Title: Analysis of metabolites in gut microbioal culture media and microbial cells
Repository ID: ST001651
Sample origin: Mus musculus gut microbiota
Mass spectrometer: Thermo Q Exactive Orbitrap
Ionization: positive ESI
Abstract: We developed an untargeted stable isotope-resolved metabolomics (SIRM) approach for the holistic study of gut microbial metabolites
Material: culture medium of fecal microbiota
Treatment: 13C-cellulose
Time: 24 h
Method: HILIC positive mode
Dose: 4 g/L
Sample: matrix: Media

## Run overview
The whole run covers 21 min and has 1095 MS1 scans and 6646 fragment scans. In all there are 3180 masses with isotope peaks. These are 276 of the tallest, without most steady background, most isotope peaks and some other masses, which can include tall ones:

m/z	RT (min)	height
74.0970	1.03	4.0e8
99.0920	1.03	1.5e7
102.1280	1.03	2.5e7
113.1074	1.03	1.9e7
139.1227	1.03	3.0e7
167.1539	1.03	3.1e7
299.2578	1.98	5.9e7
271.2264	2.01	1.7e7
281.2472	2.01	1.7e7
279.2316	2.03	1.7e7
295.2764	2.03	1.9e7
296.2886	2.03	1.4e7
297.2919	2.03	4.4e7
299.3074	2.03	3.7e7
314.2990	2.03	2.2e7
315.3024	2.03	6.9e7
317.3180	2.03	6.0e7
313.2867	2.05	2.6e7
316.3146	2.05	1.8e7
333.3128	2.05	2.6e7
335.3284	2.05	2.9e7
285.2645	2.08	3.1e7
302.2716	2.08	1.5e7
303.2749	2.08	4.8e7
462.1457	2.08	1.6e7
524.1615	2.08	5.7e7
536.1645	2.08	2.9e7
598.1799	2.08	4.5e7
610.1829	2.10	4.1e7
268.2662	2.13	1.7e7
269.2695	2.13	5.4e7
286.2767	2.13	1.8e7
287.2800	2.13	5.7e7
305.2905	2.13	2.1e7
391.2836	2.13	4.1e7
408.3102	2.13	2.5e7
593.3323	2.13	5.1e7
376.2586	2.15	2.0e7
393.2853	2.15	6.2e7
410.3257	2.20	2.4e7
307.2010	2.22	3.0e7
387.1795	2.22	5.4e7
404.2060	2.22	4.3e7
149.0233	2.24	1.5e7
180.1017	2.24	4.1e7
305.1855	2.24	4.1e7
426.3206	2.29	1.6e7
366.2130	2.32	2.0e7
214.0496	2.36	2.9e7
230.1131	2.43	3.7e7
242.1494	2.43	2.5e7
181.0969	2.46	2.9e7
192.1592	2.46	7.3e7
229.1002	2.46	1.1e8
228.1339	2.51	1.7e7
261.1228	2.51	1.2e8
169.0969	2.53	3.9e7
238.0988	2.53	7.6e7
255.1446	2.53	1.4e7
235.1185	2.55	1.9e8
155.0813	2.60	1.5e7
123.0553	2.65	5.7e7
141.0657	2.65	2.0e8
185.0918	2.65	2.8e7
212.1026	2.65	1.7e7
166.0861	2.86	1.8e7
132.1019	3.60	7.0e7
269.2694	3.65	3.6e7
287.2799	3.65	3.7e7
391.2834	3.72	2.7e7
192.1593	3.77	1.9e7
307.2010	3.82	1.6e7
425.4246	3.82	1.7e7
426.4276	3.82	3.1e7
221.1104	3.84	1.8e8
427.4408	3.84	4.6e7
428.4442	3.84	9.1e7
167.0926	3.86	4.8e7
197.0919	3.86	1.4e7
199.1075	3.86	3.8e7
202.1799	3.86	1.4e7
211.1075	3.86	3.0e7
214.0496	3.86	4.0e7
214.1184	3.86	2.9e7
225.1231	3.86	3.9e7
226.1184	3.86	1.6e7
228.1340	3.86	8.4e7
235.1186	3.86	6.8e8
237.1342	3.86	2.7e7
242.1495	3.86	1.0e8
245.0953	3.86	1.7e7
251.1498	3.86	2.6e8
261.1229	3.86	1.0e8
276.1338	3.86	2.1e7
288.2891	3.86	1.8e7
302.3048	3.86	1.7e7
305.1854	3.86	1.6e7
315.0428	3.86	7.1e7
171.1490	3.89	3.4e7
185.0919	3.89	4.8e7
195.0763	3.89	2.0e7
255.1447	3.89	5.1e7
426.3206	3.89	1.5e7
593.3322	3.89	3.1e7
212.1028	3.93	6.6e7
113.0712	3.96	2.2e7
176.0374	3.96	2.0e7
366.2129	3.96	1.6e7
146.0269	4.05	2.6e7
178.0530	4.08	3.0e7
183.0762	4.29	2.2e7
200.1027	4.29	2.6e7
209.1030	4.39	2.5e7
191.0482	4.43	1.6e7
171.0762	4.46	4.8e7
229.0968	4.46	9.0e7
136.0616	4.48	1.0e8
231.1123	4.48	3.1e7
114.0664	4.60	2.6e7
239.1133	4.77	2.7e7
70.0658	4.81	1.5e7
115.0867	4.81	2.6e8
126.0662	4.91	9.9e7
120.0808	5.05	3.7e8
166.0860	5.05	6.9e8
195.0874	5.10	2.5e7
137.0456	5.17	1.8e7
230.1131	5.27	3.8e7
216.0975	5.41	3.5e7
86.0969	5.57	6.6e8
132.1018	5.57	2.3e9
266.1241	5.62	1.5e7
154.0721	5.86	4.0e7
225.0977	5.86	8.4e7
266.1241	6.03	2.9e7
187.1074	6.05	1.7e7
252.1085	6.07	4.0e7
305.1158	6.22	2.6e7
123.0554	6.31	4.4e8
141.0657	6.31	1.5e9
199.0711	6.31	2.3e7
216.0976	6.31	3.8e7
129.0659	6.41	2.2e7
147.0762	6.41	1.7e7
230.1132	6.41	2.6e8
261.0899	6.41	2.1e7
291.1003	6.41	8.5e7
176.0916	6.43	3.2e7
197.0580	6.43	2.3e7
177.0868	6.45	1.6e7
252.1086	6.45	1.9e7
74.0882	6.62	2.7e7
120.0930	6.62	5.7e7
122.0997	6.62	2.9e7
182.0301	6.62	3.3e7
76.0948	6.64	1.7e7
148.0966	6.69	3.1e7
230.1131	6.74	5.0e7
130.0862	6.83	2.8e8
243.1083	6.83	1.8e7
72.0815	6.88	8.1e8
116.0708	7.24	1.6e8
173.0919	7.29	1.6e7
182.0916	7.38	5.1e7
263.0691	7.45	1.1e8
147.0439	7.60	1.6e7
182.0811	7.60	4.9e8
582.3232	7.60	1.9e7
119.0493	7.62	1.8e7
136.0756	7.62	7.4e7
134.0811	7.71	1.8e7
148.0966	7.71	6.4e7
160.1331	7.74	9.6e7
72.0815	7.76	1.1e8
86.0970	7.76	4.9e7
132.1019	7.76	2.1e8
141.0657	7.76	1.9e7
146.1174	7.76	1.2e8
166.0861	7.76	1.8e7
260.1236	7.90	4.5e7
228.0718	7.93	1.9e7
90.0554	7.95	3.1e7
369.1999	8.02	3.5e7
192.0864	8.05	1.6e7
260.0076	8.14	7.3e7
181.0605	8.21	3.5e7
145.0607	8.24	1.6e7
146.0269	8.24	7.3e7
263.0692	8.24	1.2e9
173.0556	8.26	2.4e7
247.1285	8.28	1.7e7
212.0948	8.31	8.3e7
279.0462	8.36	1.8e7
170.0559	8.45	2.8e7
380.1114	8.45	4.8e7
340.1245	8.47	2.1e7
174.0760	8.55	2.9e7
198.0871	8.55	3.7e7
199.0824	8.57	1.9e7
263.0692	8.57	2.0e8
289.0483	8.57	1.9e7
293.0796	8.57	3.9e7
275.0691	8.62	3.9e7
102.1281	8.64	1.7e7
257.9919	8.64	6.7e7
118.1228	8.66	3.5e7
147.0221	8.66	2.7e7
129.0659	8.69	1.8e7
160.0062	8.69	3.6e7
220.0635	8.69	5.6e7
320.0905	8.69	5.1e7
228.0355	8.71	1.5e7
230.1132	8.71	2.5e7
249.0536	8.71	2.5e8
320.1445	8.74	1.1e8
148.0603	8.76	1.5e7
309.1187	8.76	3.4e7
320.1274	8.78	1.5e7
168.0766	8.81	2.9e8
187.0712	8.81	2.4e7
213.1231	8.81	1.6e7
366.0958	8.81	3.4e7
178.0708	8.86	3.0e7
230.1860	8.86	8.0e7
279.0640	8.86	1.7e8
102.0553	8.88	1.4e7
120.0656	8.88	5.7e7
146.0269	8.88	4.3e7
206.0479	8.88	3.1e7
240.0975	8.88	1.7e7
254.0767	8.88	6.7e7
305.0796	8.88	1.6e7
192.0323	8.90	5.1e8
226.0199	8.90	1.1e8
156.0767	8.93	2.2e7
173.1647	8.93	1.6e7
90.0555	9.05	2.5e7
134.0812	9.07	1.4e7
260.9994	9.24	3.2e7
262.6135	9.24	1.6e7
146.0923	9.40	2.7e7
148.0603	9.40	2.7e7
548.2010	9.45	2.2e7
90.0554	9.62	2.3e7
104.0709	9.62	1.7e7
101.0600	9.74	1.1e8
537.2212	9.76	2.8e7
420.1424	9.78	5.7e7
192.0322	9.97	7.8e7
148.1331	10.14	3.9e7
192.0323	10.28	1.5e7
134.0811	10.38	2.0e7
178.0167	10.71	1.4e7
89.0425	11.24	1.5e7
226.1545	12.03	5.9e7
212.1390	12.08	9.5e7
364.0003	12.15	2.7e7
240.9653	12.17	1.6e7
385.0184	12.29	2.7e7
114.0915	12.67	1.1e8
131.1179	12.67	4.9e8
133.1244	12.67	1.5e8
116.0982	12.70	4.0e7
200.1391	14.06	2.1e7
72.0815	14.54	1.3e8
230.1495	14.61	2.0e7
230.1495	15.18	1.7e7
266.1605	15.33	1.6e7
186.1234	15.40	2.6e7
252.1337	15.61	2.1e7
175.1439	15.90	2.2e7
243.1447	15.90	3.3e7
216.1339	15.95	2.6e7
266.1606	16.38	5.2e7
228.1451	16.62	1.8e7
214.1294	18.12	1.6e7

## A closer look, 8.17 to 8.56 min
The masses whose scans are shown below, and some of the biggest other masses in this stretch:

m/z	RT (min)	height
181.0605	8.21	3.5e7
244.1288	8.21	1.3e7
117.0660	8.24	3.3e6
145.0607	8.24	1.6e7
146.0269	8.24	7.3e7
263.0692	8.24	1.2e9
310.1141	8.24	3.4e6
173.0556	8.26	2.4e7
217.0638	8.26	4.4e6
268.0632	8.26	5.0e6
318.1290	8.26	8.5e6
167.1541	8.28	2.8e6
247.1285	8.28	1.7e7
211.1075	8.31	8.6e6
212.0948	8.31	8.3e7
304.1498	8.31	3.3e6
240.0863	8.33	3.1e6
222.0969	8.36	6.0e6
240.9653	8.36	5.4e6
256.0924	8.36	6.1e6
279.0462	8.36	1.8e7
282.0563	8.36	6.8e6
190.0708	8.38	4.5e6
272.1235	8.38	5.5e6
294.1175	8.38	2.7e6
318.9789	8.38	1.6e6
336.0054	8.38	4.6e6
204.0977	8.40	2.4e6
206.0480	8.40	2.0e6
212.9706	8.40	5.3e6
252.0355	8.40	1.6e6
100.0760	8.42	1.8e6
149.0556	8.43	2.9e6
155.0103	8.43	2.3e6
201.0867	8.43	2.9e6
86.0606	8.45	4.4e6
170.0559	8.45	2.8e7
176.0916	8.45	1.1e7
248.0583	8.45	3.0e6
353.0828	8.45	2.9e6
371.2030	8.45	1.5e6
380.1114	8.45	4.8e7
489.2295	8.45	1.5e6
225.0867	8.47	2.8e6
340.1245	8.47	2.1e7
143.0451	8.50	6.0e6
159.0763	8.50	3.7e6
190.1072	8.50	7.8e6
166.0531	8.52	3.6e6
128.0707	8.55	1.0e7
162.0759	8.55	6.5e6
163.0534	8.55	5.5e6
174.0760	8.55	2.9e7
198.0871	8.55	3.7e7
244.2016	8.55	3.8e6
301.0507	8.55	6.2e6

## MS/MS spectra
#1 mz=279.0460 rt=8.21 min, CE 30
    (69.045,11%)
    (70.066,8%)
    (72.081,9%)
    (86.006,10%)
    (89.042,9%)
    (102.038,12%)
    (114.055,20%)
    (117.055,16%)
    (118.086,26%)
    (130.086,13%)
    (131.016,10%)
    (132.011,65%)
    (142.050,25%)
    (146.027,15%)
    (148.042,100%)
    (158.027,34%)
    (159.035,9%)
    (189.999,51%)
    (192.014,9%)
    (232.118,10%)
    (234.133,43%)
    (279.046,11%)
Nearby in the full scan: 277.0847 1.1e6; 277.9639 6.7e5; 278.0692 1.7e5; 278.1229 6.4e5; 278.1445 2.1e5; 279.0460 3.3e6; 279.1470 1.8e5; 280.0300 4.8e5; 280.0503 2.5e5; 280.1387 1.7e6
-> Likely formula C9H14N2O4S2 ([M+H]+, ion C9H15N2O4S2+). Confidence 0.71.
Ranked candidates for C9H14N2O4S2 [M+H]+: O=C(O)C1CSC(CC2NC(C(=O)O)CS2)N1 (in silico) 0.15; something else 0.85
Peak formulas, by exact mass: 69.045: C3H5N2+; 70.066: C4H8N+; 72.081: C4H10N+; 86.006: C3H4NS+; 89.042: C4H9S+; 102.038: C4H8NS+; 114.055: C5H8NO2+; 117.055: C5H9O3+; 118.086: C5H12NO2+; 130.086: C6H12NO2+; 131.016: C5H7O2S+; 132.011: C4H6NO2S+; 142.050: C6H8NO3+; 146.027: C5H8NO2S+; 148.042: C5H10NO2S+; 158.027: C6H8NO2S+; 189.999: C6H8NO2S2+; 192.014: C6H10NO2S2+; 279.046: precursor

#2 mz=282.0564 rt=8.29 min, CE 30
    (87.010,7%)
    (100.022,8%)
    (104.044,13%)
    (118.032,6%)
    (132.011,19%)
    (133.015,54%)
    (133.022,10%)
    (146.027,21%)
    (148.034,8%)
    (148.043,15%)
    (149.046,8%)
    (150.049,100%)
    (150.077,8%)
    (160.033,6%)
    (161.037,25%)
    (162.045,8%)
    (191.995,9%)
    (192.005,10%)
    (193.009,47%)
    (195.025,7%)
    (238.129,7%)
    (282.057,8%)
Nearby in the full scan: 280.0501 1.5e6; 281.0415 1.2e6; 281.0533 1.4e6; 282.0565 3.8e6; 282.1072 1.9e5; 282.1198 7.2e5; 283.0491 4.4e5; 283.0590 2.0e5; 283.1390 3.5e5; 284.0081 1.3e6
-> No confident formula. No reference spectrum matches.

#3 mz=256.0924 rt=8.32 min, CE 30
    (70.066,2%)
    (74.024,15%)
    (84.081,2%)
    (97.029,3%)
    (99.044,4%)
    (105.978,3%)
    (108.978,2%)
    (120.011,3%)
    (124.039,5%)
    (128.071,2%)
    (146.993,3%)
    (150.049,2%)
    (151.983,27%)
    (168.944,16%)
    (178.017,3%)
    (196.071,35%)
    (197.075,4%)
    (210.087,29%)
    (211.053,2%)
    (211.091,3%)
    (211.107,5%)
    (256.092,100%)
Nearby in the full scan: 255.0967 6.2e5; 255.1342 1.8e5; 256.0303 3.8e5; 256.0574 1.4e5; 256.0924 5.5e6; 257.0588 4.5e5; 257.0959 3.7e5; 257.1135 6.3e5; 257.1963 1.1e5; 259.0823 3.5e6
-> Losses from the precursor: CH2O2 to 210.087, C2H4O2 to 196.071. Low-mass fragments fit 99.044 C5H7O2+, 97.029 C5H5O2+, 84.081 C5H10N+, 74.024 C2H4NO2+, 70.066 C4H8N+. No confident formula. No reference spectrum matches.

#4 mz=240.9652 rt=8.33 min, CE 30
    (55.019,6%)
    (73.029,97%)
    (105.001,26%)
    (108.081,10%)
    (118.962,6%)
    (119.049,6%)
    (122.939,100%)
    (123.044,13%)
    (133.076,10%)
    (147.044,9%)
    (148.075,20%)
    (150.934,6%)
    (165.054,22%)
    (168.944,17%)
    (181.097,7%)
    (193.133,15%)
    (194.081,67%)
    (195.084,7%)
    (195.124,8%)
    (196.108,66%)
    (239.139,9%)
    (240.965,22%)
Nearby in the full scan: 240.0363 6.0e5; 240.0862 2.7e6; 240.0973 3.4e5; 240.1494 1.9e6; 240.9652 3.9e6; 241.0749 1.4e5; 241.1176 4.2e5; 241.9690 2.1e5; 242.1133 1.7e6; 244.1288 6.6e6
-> Tentative composition C6H9O4S3+. Another ion of the same compound would help confirm this. Some main peaks are unassigned, so the spectrum may be mixed.

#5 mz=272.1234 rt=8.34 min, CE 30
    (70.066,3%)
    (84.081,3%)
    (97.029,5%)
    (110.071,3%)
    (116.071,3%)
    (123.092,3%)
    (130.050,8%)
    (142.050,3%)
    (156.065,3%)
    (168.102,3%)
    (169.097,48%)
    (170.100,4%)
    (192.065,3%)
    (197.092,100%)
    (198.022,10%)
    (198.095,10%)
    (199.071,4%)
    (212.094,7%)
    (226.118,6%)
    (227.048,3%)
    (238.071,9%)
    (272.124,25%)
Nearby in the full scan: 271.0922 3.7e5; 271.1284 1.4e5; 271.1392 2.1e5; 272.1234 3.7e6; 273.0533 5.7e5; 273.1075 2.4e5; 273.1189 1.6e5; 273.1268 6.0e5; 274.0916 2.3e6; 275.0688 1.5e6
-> Losses from the precursor: C2H5NO2 to 197.092. Tentative formulas, best first: C11H18N3O5+, score 0.89. Top candidate: [M+H]+ of C11H17N3O5. If C11H18N3O5+: assigned ions: 226.118 C10H16N3O3+, 199.071 C8H11N2O4+, 197.092 C9H13N2O3+, 169.097 C8H13N2O2+, 130.050 C5H8NO3+, 97.029 C5H5O2+. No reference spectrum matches.

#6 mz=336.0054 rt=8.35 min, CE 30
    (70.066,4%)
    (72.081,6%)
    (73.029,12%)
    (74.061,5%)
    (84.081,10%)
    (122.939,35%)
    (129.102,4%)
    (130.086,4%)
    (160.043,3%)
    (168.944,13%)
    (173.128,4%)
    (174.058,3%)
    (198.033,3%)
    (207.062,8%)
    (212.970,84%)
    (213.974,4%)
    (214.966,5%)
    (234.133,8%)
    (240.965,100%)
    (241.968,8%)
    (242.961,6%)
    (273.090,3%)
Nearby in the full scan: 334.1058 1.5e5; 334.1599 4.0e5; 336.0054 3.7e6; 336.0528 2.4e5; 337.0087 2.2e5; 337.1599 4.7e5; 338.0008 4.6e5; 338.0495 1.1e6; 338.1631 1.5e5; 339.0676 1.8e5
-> Low-mass fragments fit 84.081 C5H10N+, 73.029 C3H5O2+, 72.081 C4H10N+. No confident formula. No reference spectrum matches.

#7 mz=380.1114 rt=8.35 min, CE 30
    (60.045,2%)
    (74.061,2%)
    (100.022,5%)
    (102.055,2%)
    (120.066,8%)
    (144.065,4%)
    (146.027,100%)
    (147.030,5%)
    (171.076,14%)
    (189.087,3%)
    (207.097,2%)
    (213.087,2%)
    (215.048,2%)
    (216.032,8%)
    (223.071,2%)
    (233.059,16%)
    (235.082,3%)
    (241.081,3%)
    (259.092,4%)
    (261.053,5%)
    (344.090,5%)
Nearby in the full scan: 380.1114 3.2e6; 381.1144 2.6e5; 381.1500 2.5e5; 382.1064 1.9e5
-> Likely formula C13H21N3O8S ([M+H]+, ion C13H22N3O8S+). Confidence 0.85.
Peak formulas, by exact mass: 100.022: C4H6NS+; 120.066: C4H10NO3+; 144.065: C6H10NO3+; 146.027: C5H8NO2S+; 171.076: C7H11N2O3+; 216.032: C8H10NO4S+; 233.059: C8H13N2O4S+; 261.053: C9H13N2O5S+; 344.090: C13H18N3O6S+

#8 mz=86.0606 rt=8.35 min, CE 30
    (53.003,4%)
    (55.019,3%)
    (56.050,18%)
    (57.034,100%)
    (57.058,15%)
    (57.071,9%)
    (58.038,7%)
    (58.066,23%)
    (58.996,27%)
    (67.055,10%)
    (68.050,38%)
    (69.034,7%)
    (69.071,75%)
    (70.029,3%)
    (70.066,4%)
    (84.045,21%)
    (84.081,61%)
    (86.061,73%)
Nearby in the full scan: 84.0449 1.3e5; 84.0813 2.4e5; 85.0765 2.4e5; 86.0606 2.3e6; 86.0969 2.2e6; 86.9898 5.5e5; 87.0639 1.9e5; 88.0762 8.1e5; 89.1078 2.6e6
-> Losses from the precursor: H2O to 68.050. Low-mass fragments fit 84.045 C4H6NO+, 69.034 C4H5O+, 68.050 C4H6N+, 58.066 C3H8N+, 57.034 C3H5O+, 56.050 C3H6N+. Commonly read as 84.045 (glutamate or glutamine fragment), though other structures fit. No confident formula. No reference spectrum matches. The spectrum may be mixed.

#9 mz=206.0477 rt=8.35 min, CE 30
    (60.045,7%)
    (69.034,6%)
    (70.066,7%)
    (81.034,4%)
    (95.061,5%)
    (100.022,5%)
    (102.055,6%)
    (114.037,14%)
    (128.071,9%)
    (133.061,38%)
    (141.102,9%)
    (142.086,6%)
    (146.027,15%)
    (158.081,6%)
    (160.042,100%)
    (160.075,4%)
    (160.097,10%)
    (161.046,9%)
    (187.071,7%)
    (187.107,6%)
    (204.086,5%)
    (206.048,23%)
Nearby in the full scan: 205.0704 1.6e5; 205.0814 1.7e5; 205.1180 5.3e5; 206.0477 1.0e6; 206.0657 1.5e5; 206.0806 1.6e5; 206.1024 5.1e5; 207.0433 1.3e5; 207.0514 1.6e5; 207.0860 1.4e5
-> Likely formula C7H11NO4S ([M+H]+, ion C7H12NO4S+). Confidence 0.85. Class: Carboxylic acids and derivatives.
Peak formulas, by exact mass: 60.045: C2H6NO+; 69.034: C4H5O+; 70.066: C4H8N+; 81.034: C5H5O+; 100.022: C4H6NS+; 102.055: C4H8NO2+; 114.037: C5H8NS+; 128.071: C6H10NO2+; 142.086: C7H12NO2+; 146.027: C5H8NO2S+; 158.081: C7H12NO3+; 160.042: C6H10NO2S+; 206.048: precursor

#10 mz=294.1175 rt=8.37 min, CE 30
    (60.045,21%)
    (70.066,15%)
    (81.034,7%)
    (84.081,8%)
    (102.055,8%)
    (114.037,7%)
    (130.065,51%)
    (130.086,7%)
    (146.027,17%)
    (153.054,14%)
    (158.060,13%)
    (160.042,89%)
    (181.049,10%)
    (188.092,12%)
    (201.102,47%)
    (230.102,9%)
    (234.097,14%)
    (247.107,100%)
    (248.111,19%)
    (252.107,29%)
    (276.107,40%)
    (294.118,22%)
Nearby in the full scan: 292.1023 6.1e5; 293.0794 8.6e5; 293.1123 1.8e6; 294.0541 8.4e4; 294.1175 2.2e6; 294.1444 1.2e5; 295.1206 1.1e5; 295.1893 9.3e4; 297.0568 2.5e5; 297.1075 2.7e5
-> Losses from the precursor: H2O to 276.107, C2H2O to 252.107, C2H4O2 to 234.097. Low-mass fragments fit 130.065 C9H8N+, 102.055 C4H8NO2+, 84.081 C5H10N+, 81.034 C5H5O+, 70.066 C4H8N+, 60.045 C2H6NO+. Commonly read as 130.065 (indole methylene), 70.066 (proline immonium), though other structures fit. No confident formula. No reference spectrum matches.

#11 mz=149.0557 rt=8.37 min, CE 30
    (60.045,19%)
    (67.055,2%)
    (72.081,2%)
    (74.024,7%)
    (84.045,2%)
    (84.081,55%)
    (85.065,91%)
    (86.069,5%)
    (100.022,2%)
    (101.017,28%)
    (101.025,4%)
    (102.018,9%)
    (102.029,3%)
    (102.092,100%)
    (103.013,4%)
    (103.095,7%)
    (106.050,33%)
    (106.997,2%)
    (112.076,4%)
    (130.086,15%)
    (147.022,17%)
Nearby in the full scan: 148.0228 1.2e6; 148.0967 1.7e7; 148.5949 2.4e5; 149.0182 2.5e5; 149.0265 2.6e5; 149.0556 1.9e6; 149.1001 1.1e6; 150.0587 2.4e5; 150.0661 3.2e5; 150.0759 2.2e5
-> Losses from the precursor: HNCO to 106.050. Low-mass fragments fit 106.050 C3H8NO3+, 74.024 C2H4NO2+, 60.045 C2H6NO+. No confident formula. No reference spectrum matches. The spectrum may be mixed.

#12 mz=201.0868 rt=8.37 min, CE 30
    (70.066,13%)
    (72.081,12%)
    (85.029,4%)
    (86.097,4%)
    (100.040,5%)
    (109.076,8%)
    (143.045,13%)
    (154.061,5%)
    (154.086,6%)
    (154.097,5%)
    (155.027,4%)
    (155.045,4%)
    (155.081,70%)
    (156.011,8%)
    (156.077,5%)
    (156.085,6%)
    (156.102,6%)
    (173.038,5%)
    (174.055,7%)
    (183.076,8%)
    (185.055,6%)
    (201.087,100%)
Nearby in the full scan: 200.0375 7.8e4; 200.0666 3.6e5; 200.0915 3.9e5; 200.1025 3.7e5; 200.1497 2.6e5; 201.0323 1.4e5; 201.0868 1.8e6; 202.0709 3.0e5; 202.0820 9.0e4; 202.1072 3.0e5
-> Ion formula C8H13N2O4+; adduct and structure open. Confidence 1.00. Class: Carboxylic acids and derivatives.
Peak formulas, by exact mass: 70.066: C4H8N+; 72.081: C4H10N+; 85.029: C4H5O2+; 86.097: C5H12N+; 100.040: C4H6NO2+; 109.076: C6H9N2+; 143.045: C5H7N2O3+; 155.045: C6H7N2O3+; 155.081: C7H11N2O2+; 183.076: C8H11N2O3+; 185.055: C7H9N2O4+; 201.087: precursor

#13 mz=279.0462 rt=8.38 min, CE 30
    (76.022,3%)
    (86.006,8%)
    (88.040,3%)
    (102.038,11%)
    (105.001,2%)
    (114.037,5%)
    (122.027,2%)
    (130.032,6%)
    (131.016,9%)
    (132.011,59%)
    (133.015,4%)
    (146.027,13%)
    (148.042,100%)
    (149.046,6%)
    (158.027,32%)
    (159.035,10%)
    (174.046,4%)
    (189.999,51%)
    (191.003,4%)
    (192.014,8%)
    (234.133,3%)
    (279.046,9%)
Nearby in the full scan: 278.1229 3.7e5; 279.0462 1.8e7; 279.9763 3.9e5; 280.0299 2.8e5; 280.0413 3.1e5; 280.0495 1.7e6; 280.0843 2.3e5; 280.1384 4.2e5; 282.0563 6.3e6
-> Likely formula C9H14N2O4S2 ([M+H]+, ion C9H15N2O4S2+). Confidence 0.74.
Ranked candidates for C9H14N2O4S2 [M+H]+: O=C(O)C1CSC(CC2NC(C(=O)O)CS2)N1 (in silico) 0.15; something else 0.85
Peak formulas, by exact mass: 86.006: C3H4NS+; 102.038: C4H8NS+; 114.037: C5H8NS+; 130.032: C5H8NOS+; 131.016: C5H7O2S+; 132.011: C4H6NO2S+; 146.027: C5H8NO2S+; 148.042: C5H10NO2S+; 158.027: C6H8NO2S+; 189.999: C6H8NO2S2+; 192.014: C6H10NO2S2+; 279.046: precursor

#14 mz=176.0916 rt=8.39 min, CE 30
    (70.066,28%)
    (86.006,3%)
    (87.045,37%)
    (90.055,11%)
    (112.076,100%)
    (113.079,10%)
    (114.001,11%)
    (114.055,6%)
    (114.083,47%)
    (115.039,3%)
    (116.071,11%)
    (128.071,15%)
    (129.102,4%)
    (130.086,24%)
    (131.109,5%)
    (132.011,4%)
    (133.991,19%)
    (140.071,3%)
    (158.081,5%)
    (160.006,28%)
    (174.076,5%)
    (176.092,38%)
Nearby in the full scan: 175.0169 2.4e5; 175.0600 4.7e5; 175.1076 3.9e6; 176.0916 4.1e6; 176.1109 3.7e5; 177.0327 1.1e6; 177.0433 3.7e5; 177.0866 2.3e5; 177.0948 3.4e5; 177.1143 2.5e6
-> Likely formula C7H13NO4 ([M+H]+, ion C7H14NO4+). Confidence 0.98. Class: Carboxylic acids and derivatives.
Peak formulas, by exact mass: 70.066: C4H8N+; 87.045: C4H7O2+; 90.055: C3H8NO2+; 112.076: C6H10NO+; 114.055: C5H8NO2+; 116.071: C5H10NO2+; 128.071: C6H10NO2+; 130.086: C6H12NO2+; 158.081: C7H12NO3+; 176.092: precursor

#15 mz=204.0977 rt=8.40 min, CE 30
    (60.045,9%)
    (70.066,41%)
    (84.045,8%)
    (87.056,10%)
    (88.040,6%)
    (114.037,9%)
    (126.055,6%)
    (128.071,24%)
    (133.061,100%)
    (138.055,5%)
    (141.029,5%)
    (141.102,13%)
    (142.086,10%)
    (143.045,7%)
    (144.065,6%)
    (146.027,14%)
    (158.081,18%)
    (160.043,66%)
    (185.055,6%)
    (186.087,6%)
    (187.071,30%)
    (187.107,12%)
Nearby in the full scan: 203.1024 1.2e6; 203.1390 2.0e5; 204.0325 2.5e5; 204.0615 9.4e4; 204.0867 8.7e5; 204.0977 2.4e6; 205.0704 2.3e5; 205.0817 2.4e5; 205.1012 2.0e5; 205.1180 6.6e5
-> Likely formula C7H13N3O4 ([M+H]+, ion C7H14N3O4+). Confidence 0.94.
Ranked candidates for C7H13N3O4 [M+H]+: ala-asn, CC(N)C(=O)NC(CC(N)=O)C(=O)O 0.10; something else 0.90
Peak formulas, by exact mass: 60.045: C2H6NO+; 70.066: C4H8N+; 84.045: C4H6NO+; 87.056: C3H7N2O+; 88.040: C3H6NO2+; 126.055: C6H8NO2+; 128.071: C6H10NO2+; 133.061: C4H9N2O3+; 141.029: C5H5N2O3+; 143.045: C5H7N2O3+; 144.065: C6H10NO3+; 186.087: C7H12N3O3+; 187.071: C7H11N2O4+

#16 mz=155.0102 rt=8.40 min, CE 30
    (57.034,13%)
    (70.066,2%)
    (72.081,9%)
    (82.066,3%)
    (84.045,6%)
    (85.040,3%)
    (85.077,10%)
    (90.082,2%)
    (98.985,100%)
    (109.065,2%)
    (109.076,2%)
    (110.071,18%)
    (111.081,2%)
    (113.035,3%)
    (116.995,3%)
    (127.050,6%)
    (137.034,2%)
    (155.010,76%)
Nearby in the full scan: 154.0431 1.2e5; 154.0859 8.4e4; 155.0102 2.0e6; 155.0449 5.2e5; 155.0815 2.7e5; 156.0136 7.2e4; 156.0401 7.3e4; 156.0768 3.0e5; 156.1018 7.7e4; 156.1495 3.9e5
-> Ion formula C3H8O5P+; adduct and structure open. Confidence 0.98.
Peak formulas, by exact mass: 57.034: C3H5O+; 98.985: H4O4P+; 155.010: precursor

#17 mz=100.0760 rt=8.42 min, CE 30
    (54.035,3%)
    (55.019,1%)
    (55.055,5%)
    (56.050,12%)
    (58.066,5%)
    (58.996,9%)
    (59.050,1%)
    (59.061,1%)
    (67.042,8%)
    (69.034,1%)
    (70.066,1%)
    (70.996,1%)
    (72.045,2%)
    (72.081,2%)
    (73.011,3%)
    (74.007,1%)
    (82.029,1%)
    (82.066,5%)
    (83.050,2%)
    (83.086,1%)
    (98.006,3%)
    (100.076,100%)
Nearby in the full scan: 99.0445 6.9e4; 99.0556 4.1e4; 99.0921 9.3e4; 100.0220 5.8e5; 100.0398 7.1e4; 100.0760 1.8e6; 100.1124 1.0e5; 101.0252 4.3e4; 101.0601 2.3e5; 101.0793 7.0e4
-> Likely formula C5H9NO ([M+H]+, ion C5H10NO+). Confidence 0.75.
Ranked candidates for C5H11NO2 [M+H-H2O]+: 5-aminopentanoate, NCCCCC(=O)O 0.11; something else 0.89
Peak formulas, by exact mass: 54.035: C3H4N+; 55.019: C3H3O+; 55.055: C4H7+; 56.050: C3H6N+; 58.066: C3H8N+; 59.050: C3H7O+; 69.034: C4H5O+; 70.066: C4H8N+; 72.045: C3H6NO+; 72.081: C4H10N+; 82.066: C5H8N+; 83.050: C5H7O+; 100.076: precursor

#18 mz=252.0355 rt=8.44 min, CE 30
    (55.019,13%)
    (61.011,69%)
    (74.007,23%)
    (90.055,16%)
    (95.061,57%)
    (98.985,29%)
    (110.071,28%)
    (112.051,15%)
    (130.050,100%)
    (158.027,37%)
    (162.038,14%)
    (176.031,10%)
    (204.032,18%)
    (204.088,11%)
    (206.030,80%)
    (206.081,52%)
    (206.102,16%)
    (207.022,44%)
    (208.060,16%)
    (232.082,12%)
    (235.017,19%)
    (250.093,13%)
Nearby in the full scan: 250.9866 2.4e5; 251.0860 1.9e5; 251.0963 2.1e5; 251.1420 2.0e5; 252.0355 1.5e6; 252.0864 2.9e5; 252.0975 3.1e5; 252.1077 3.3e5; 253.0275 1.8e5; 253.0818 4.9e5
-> Likely formula C8H13NO4S2 ([M+H]+, ion C8H14NO4S2+). Confidence 0.76.
Peak formulas, by exact mass: 55.019: C3H3O+; 61.011: C2H5S+; 74.007: C2H4NS+; 90.055: C3H8NO2+; 130.050: C5H8NO3+; 158.027: C6H8NO2S+; 204.032: C7H10NO4S+; 206.030: C7H12NO2S2+

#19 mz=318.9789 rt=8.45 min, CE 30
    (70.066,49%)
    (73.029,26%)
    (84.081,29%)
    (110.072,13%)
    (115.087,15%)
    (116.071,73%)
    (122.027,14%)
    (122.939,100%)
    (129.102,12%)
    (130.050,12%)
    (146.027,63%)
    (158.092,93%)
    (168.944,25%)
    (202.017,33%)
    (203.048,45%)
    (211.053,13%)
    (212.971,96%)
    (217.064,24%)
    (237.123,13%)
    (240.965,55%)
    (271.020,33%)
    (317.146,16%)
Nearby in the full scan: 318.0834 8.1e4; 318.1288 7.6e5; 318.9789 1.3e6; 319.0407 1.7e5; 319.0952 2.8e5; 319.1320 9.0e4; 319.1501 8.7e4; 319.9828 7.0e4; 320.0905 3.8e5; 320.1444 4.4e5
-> Low-mass fragments fit 116.071 C5H10NO2+, 115.087 C5H11N2O+, 84.081 C5H10N+, 73.029 C3H5O2+, 70.066 C4H8N+. Commonly read as 84.081 (lysine or pipecolate immonium), 70.066 (proline immonium), though other structures fit. No confident formula. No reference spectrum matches.

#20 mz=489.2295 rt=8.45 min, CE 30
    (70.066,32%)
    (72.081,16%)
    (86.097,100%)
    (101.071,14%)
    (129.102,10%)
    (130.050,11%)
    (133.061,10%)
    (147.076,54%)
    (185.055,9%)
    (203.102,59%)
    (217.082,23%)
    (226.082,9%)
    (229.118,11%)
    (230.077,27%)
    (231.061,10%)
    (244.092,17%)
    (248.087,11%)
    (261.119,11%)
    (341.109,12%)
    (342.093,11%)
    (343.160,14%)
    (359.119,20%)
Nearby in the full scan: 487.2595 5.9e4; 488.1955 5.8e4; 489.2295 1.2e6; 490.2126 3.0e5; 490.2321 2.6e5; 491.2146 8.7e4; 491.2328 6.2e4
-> Likely formula C19H32N6O9 ([M+H]+, ion C19H33N6O9+). Confidence 0.83.
Peak formulas, by exact mass: 70.066: C4H8N+; 72.081: C4H10N+; 86.097: C5H12N+; 101.071: C4H9N2O+; 129.102: C6H13N2O+; 130.050: C5H8NO3+; 133.061: C4H9N2O3+; 147.076: C5H11N2O3+; 185.055: C7H9N2O4+; 203.102: C8H15N2O4+; 217.082: C8H13N2O5+; 226.082: C9H12N3O4+; 229.118: C10H17N2O4+; 230.077: C8H12N3O5+; 231.061: C8H11N2O6+; 244.092: C9H14N3O5+; 248.087: C8H14N3O6+; 261.119: C9H17N4O5+; 341.109: C13H17N4O7+; 342.093: C13H16N3O8+; 343.160: C14H23N4O6+; 359.119: C13H19N4O8+

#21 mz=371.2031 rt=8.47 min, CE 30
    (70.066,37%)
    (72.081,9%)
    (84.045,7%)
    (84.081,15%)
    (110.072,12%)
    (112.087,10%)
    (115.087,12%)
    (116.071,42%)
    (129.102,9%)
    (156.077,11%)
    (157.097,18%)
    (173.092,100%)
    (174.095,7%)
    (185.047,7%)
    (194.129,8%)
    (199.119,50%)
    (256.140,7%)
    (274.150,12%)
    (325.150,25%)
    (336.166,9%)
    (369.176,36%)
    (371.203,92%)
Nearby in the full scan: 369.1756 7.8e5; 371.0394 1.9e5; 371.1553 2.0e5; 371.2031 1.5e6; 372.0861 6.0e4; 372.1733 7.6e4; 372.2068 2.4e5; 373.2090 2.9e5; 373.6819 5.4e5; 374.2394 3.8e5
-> Low-mass fragments fit 173.092 C7H13N2O3+, 156.077 C6H10N3O2+, 116.071 C5H10NO2+, 115.087 C5H11N2O+, 84.081 C5H10N+, 84.045 C4H6NO+, 72.081 C4H10N+, 70.066 C4H8N+. Commonly read as 70.066 (proline immonium), though other structures fit. Tentative formulas, best first: C15H27N6O5+, score 0.39. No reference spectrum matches.

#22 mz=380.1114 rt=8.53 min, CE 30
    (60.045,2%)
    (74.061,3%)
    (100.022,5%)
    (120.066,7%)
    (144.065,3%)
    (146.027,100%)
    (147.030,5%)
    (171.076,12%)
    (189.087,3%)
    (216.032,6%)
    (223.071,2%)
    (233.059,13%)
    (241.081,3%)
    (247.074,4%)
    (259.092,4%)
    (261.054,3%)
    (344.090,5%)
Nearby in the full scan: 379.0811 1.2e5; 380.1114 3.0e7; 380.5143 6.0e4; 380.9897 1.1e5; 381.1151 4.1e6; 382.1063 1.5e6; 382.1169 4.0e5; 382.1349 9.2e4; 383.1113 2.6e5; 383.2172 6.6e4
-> Likely formula C13H21N3O8S ([M+H]+, ion C13H22N3O8S+). Confidence 0.85.
Peak formulas, by exact mass: 100.022: C4H6NS+; 120.066: C4H10NO3+; 146.027: C5H8NO2S+; 171.076: C7H11N2O3+; 216.032: C8H10NO4S+; 233.059: C8H13N2O4S+; 259.092: C10H15N2O6+; 344.090: C13H18N3O6S+

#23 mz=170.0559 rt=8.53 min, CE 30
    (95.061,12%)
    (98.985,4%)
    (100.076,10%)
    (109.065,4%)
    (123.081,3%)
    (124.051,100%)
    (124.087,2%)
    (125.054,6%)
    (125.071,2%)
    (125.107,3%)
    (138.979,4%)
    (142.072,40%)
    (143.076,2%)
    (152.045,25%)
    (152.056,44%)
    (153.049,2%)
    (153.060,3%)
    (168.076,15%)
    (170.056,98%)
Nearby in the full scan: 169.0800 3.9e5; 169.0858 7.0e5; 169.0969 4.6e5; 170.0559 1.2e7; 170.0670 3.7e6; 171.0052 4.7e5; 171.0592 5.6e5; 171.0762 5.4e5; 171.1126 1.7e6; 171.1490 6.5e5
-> Likely formula C6H7N3O3 ([M+H]+, ion C6H8N3O3+). Confidence 0.91.
Peak formulas, by exact mass: 95.061: C5H7N2+; 124.051: C5H6N3O+; 152.045: C6H6N3O2+; 170.056: precursor

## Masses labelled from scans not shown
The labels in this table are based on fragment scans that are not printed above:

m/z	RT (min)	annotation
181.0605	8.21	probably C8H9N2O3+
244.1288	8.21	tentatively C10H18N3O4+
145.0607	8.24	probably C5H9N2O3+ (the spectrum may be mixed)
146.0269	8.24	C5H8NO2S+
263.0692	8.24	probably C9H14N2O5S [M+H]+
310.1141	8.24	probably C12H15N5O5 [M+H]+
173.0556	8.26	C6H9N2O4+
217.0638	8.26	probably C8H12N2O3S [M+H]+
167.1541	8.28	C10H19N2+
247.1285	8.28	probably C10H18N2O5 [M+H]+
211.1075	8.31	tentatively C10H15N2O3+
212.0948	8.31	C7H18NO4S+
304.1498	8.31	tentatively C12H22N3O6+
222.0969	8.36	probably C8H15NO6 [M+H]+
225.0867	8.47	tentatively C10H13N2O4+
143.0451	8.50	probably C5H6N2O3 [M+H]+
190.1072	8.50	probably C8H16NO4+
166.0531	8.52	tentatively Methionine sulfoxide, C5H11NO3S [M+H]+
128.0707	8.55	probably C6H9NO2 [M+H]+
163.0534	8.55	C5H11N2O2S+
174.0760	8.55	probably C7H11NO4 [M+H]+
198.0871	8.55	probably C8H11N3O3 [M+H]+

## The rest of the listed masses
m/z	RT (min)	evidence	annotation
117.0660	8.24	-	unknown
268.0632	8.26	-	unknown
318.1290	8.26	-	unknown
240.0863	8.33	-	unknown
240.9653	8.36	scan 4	tentatively C6H9O4S3+ (the spectrum may be mixed)
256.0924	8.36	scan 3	unknown
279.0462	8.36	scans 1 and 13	probably C9H14N2O4S2 [M+H]+
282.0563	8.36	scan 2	unknown
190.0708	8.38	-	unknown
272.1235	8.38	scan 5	unknown
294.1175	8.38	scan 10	unknown
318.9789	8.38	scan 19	unknown
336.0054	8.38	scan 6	unknown
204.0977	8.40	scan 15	probably C7H13N3O4 [M+H]+
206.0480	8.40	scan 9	probably C7H11NO4S [M+H]+
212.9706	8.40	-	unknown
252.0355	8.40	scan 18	probably C8H13NO4S2 [M+H]+
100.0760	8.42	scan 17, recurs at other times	probably C5H9NO [M+H]+ (perhaps background, or a peak's tail)
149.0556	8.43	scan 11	unknown
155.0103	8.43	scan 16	C3H8O5P+
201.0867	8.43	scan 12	C8H13N2O4+
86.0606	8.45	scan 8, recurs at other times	unknown (perhaps background, or a peak's tail)
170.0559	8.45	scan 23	probably C6H7N3O3 [M+H]+
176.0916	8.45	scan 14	probably C7H13NO4 [M+H]+
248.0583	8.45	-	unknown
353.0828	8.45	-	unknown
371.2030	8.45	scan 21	unknown
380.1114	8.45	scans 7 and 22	probably C13H21N3O8S [M+H]+
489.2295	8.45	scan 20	probably C19H32N6O9 [M+H]+
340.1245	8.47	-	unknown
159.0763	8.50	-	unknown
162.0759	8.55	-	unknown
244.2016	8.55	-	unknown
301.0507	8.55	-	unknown